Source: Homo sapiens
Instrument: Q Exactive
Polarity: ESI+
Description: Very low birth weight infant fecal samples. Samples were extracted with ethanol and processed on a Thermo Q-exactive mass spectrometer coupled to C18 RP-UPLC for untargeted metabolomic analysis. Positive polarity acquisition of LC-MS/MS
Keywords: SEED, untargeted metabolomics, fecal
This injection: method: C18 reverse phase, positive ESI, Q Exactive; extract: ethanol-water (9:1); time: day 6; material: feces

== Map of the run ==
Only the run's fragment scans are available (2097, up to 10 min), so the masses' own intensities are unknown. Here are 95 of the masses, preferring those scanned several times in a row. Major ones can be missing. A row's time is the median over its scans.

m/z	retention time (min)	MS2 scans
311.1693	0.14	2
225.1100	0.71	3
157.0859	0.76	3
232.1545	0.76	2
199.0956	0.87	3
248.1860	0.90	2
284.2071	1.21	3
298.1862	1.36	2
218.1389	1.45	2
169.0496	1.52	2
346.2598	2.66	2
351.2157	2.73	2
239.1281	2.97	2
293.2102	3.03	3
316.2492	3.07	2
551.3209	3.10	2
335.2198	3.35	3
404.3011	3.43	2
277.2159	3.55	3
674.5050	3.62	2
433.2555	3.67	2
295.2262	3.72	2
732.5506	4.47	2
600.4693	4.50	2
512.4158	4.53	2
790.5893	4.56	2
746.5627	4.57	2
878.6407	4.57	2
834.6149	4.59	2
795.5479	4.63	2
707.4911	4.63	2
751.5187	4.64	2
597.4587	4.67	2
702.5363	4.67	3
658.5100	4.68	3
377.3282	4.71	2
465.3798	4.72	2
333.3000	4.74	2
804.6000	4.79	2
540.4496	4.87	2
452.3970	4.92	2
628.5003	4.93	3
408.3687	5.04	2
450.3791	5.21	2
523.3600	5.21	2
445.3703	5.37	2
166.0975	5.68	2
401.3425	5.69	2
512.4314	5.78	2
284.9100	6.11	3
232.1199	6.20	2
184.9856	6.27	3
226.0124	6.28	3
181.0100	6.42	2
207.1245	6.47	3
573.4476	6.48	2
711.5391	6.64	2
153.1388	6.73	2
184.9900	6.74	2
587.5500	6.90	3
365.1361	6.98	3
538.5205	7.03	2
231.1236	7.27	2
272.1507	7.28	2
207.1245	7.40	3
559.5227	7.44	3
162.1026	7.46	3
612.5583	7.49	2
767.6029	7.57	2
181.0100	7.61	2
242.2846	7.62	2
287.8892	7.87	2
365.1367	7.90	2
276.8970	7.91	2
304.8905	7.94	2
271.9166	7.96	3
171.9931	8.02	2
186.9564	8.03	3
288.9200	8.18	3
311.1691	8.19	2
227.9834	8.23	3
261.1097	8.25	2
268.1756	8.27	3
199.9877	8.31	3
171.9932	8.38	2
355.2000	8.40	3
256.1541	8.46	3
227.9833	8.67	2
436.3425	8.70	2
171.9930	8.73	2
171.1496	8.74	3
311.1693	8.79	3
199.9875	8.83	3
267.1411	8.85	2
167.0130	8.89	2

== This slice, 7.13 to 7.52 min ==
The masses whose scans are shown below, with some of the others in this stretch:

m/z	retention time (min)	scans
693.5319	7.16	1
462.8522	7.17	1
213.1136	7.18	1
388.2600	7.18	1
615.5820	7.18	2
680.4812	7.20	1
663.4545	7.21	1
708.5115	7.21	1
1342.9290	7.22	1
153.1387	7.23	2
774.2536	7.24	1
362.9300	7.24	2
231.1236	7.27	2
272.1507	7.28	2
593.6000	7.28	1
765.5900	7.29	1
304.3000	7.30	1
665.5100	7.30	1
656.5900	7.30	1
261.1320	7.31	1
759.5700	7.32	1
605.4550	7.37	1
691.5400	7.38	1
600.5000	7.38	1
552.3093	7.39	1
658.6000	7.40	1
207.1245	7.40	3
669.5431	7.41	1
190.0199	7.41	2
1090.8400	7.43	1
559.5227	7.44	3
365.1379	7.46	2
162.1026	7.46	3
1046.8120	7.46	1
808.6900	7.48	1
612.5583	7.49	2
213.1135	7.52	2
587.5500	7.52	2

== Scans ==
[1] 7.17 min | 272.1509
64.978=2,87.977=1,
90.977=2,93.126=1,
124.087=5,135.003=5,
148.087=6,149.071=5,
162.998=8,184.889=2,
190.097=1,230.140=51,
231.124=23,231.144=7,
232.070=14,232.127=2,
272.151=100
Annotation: Mass differences fit C2H2O to 230.140.

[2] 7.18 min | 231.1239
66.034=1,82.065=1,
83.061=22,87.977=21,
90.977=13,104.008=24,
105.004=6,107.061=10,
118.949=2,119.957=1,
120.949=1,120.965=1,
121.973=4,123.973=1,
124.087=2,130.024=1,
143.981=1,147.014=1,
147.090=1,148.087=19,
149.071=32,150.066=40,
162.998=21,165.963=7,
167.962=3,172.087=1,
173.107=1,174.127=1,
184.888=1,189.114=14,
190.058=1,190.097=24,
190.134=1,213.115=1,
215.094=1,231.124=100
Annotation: Tentative composition C12H15N4O+. This spectrum alone may not be enough to confirm it.
Peaks: 83.061: C4H7N2+ | 107.061: C6H7N2+ | 148.087: C8H10N3+ (C4H5NO lost) | 149.071: C8H9N2O+ (C4H6N2 lost) | 150.066: C7H8N3O+ (C5H7N lost) | 189.114: C10H13N4+ (C2H2O lost) | 190.097: C10H12N3O+ (C2H3N lost) | 231.124: C12H15N4O+ (precursor)

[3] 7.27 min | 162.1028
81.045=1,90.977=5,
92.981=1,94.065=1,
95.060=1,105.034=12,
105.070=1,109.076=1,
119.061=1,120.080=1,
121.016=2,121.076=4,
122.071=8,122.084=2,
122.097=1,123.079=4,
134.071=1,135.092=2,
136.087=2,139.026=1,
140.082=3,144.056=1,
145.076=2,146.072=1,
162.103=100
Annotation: Ion formula C9H12N3+; adduct and structure open.
Peaks: 81.045: C4H5N2+ (C5H7N lost) | 94.065: C6H8N+ (C3H4N2 lost) | 95.060: C5H7N2+ (C4H5N lost) | 105.070: C8H9+ (CH3N3 lost) | 109.076: C6H9N2+ (C3H3N lost) | 119.061: C7H7N2+ (C2H5N lost) | 120.080: C8H10N+ (CH2N2 lost) | 121.076: C7H9N2+ (C2H3N lost) | 122.071: C6H8N3+ (C3H4 lost) | 122.084: C7H10N2+• | 122.097: C8H12N+ (CN2 lost) | 123.079: C6H9N3+• | 134.071: C7H8N3+ (C2H4 lost) | 135.092: C8H11N2+ (HCN lost) | 136.087: C7H10N3+ (C2H2 lost) | 145.076: C9H9N2+ (NH3 lost) | 146.072: C8H8N3+ (CH4 lost) | 162.103: C9H12N3+ (precursor)

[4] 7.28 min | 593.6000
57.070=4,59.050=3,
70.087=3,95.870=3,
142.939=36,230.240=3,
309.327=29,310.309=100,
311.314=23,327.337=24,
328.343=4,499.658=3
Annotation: Likely CCCCCCCCCCCCCCCCCC(=O)NCCNC(=O)CCCCCCCCCCCCCCCCC or a close isomer (C38H76N2O2, [M+H]+).
Peaks: 309.327: C20H41N2+ | 310.309: C20H40NO+ | 327.337: C20H43N2O+

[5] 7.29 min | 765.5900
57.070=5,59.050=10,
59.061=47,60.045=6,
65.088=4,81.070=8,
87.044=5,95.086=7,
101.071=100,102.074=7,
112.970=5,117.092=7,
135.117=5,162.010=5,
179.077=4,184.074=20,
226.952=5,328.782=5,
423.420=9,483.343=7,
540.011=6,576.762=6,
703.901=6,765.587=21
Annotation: Tentatively the lipid SM 39:4;O3 (C44H83N2O7P, [M+H-H2O]+).
Peaks: 57.070: C4H9+ | 59.050: C3H7O+ | 59.061: C2H7N2+ | 60.045: C2H6NO+ | 81.070: C6H9+ | 87.044: C4H7O2+ | 95.086: C7H11+ | 101.071: C4H9N2O+ | 117.092: C6H13O2+ | 135.117: C10H15+ | 184.074: C5H15NO4P+ | 423.420: C28H55O2+ | 765.587: C44H82N2O6P+ (precursor)

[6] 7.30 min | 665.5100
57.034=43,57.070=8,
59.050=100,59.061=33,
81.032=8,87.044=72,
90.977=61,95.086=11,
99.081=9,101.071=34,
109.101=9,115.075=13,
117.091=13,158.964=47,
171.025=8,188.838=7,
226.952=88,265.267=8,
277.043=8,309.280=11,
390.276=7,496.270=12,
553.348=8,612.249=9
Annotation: By mass alone: 109.101 C8H13+, 101.071 C4H9N2O+, 99.081 C6H11O+, 95.086 C7H11+, 87.044 C4H7O2+, 59.061 C2H7N2+, 59.050 C3H7O+, 57.070 C4H9+, 57.034 C3H5O+.

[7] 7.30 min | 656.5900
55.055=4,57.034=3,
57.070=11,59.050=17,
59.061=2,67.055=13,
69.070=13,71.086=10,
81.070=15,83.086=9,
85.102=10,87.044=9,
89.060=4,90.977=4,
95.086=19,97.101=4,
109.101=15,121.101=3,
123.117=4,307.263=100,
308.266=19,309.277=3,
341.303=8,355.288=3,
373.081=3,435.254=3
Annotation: By mass alone: 109.101 C8H13+, 95.086 C7H11+, 87.044 C4H7O2+, 85.102 C6H13+, 83.086 C6H11+, 81.070 C6H9+, 71.086 C5H11+, 69.070 C5H9+, 67.055 C5H7+, 59.050 C3H7O+, 57.070 C4H9+.

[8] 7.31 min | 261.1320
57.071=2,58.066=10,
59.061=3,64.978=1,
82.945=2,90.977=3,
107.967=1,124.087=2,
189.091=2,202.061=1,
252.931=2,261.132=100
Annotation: Tentative composition C10H22NaO6+. Another ion of the same compound would help confirm this.

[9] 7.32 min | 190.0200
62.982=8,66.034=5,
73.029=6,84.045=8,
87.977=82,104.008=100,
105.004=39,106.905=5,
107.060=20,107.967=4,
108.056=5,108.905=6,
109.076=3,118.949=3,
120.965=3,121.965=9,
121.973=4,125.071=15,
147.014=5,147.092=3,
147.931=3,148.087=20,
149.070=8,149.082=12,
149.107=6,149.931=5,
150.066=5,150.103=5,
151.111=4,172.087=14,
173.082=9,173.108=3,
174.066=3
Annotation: Not annotated.

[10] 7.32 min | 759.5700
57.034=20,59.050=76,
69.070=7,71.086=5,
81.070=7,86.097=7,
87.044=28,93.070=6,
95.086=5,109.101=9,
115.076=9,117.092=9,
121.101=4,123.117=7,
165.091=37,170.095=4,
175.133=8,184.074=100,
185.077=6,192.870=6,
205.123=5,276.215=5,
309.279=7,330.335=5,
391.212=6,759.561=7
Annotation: By mass alone: 123.117 C9H15+, 117.092 C6H13O2+, 109.101 C8H13+, 93.070 C7H9+, 87.044 C4H7O2+, 86.097 C5H12N+, 81.070 C6H9+, 69.070 C5H9+, 59.050 C3H7O+, 57.034 C3H5O+.

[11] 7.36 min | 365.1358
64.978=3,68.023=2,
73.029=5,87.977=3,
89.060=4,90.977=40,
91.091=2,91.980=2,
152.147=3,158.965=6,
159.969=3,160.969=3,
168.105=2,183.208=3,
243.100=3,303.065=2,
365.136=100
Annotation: Tentative composition C20H22NaO5+. Another ion of the same compound would help confirm this.

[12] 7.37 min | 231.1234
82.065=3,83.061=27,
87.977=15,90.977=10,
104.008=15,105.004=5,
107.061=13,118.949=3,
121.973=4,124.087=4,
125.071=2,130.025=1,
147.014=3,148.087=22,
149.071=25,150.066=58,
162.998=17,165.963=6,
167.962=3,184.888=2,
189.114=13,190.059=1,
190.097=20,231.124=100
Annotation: Tentative composition C12H15N4O+. This spectrum alone may not be enough to confirm it.
Peaks: 82.065: C5H8N+ | 83.061: C4H7N2+ | 107.061: C6H7N2+ | 124.087: C6H10N3+ | 125.071: C6H9N2O+ | 148.087: C8H10N3+ (C4H5NO lost) | 149.071: C8H9N2O+ (C4H6N2 lost) | 150.066: C7H8N3O+ (C5H7N lost) | 189.114: C10H13N4+ (C2H2O lost) | 190.097: C10H12N3O+ (C2H3N lost) | 231.124: C12H15N4O+ (precursor)

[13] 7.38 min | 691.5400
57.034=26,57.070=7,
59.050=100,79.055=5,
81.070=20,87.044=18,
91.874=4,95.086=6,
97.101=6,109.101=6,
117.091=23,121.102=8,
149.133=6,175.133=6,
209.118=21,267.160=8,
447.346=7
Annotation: Ranked ion formulas (unconfirmed): C37H76N2O7P+ 0.22; C42H76O5P+ 0.09. By mass alone: 149.133 C11H17+, 121.102 C9H13+, 109.101 C8H13+, 97.101 C7H13+, 95.086 C7H11+, 87.044 C4H7O2+, 81.070 C6H9+, 59.050 C3H7O+, 57.070 C4H9+, 57.034 C3H5O+.

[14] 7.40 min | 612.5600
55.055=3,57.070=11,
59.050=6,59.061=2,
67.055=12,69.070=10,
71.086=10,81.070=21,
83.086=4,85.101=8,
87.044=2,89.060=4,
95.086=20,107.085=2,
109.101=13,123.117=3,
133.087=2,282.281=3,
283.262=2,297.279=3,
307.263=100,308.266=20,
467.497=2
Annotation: Ion C37H74NO5+, likely [M+NH4]+ of C37H70O5; structure open.
Peaks: 57.070: C4H9+ | 59.050: C3H7O+ | 67.055: C5H7+ | 69.070: C5H9+ | 71.086: C5H11+ | 81.070: C6H9+ | 85.101: C6H13+ | 95.086: C7H11+ | 109.101: C8H13+ | 307.263: C20H35O2+

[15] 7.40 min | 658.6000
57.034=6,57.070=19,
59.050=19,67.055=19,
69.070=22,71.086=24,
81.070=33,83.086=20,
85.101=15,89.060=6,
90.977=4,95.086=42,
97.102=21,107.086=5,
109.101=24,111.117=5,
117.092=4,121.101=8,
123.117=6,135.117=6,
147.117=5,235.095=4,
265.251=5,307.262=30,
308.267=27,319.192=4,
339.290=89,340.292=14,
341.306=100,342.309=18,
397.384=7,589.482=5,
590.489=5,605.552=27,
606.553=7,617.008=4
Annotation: Ranked ion formulas (unconfirmed): C39H80NO6+ 0.61. If right, neutral C39H76O6, [M+NH4]+. Assuming C39H80NO6+: fragments: 605.552 C39H73O4+, 341.306 C21H41O3+, 339.290 C21H39O3+, 307.262 C20H35O2+, 147.117 C11H15+, 135.117 C10H15+, 123.117 C9H15+, 121.101 C9H13+, 111.117 C8H15+, 109.101 C8H13+, 107.086 C8H11+, 97.102 C7H13+, 95.086 C7H11+, 85.101 C6H13+, 83.086 C6H11+, 81.070 C6H9+, 71.086 C5H11+, 69.070 C5H9+, 67.055 C5H7+, 59.050 C3H7O+, 57.070 C4H9+, 57.034 C3H5O+.

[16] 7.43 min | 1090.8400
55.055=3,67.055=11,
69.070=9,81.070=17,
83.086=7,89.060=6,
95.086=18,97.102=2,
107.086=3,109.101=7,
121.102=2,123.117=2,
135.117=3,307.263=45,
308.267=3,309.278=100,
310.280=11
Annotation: Tentative composition C60H116NO15+.
Peaks: 67.055: C5H7+ | 69.070: C5H9+ | 81.070: C6H9+ | 83.086: C6H11+ | 95.086: C7H11+ | 109.101: C8H13+ | 307.263: C20H35O2+ | 309.278: C20H37O2+
Ranked candidates for C60H112O15 [M+NH4]+: CCCCCC=CCC=CCCCCCCCC(=O)OCCOCCOCCOCCOCCOCCOCCOCCOCCOCCOCCOCCOC(=O)CCCCCCCC=CCCCCCCCC (in silico) 0.12 | other 0.88

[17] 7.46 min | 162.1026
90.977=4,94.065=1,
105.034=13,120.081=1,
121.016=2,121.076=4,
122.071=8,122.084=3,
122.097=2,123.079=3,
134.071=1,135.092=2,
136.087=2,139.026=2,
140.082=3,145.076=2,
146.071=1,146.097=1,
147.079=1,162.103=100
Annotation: Ion C9H12N3+, likely [M+H]+ of C9H11N3; structure open.
Peaks: 94.065: C6H8N+ (C3H4N2 lost) | 120.081: C8H10N+ (CH2N2 lost) | 121.076: C7H9N2+ (C2H3N lost) | 122.071: C6H8N3+ (C3H4 lost) | 122.084: C7H10N2+• | 122.097: C8H12N+ (CN2 lost) | 123.079: C6H9N3+• | 134.071: C7H8N3+ (C2H4 lost) | 135.092: C8H11N2+ (HCN lost) | 136.087: C7H10N3+ (C2H2 lost) | 145.076: C9H9N2+ (NH3 lost) | 146.071: C8H8N3+ (CH4 lost) | 162.103: C9H12N3+ (precursor)

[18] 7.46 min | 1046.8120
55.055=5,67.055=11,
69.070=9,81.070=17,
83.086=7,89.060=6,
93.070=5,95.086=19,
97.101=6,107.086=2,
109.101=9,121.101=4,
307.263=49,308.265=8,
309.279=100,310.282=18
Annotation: By mass alone: 109.101 C8H13+, 97.101 C7H13+, 95.086 C7H11+, 89.060 C4H9O2+, 83.086 C6H11+, 81.070 C6H9+, 69.070 C5H9+, 67.055 C5H7+.

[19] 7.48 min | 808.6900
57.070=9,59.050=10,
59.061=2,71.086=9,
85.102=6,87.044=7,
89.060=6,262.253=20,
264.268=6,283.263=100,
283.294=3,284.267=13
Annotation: Tentative composition C45H94NO10+.
Peaks: 57.070: C4H9+ | 59.050: C3H7O+ | 71.086: C5H11+ | 85.102: C6H13+ | 87.044: C4H7O2+ | 262.253: C18H32N+ | 264.268: C18H34N+ | 283.263: C18H35O2+

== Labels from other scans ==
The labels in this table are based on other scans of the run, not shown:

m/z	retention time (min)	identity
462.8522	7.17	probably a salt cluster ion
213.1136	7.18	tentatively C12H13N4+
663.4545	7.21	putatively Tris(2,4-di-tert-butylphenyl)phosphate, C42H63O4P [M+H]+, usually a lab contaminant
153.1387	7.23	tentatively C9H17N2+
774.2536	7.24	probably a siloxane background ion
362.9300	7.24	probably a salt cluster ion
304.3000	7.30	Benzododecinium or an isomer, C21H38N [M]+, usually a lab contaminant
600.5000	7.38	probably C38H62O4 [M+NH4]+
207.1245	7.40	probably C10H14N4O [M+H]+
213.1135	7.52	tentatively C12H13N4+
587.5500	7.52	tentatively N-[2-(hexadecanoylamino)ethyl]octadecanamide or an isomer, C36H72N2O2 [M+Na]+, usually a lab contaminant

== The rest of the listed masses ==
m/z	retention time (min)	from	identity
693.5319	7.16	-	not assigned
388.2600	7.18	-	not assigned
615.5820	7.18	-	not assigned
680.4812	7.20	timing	probably [M+NH4]+ of the molecule that gives 663.4545 (putatively Tris(2,4-di-tert-butylphenyl)phosphate), usually a lab contaminant
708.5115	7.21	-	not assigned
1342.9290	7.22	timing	probably [2M+NH4]+ of the molecule that gives 663.4545 (putatively Tris(2,4-di-tert-butylphenyl)phosphate), usually a lab contaminant
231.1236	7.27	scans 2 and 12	tentatively C12H15N4O+
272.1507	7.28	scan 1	not assigned
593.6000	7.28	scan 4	likely CCCCCCCCCCCCCCCCCC(=O)NCCNC(=O)CCCCCCCCCCCCCCCCC or an isomer, C38H76N2O2 [M+H]+, usually a lab contaminant
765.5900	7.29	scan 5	tentatively SM 39:4;O3, C44H83N2O7P [M+H-H2O]+
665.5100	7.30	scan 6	not assigned
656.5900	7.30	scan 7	not assigned
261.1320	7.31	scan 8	tentatively C10H22NaO6+
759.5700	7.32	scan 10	not assigned
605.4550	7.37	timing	probably [M+Na]+ of the molecule that gives 600.5000 (C38H62O4)
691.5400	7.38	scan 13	not assigned
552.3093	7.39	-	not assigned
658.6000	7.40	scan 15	not assigned
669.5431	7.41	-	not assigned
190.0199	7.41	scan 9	not assigned
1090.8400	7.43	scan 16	tentatively C60H116NO15+
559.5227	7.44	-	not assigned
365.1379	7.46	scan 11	tentatively C20H22NaO5+
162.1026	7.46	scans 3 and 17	probably C9H11N3 [M+H]+
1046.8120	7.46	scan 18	not assigned
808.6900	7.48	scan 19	tentatively C45H94NO10+
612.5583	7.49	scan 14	probably C37H70O5 [M+NH4]+

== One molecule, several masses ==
- At 7.21 min, 3 masses probably come from one molecule, putatively Tris(2,4-di-tert-butylphenyl)phosphate (C42H63O4P), usually a lab contaminant: 663.4545 [M+H]+, 680.4812 [M+NH4]+ and 1342.9290 [2M+NH4]+.
- At 7.38 min, 2 masses probably come from one molecule, C38H62O4: 600.5000 [M+NH4]+ and 605.4550 [M+Na]+.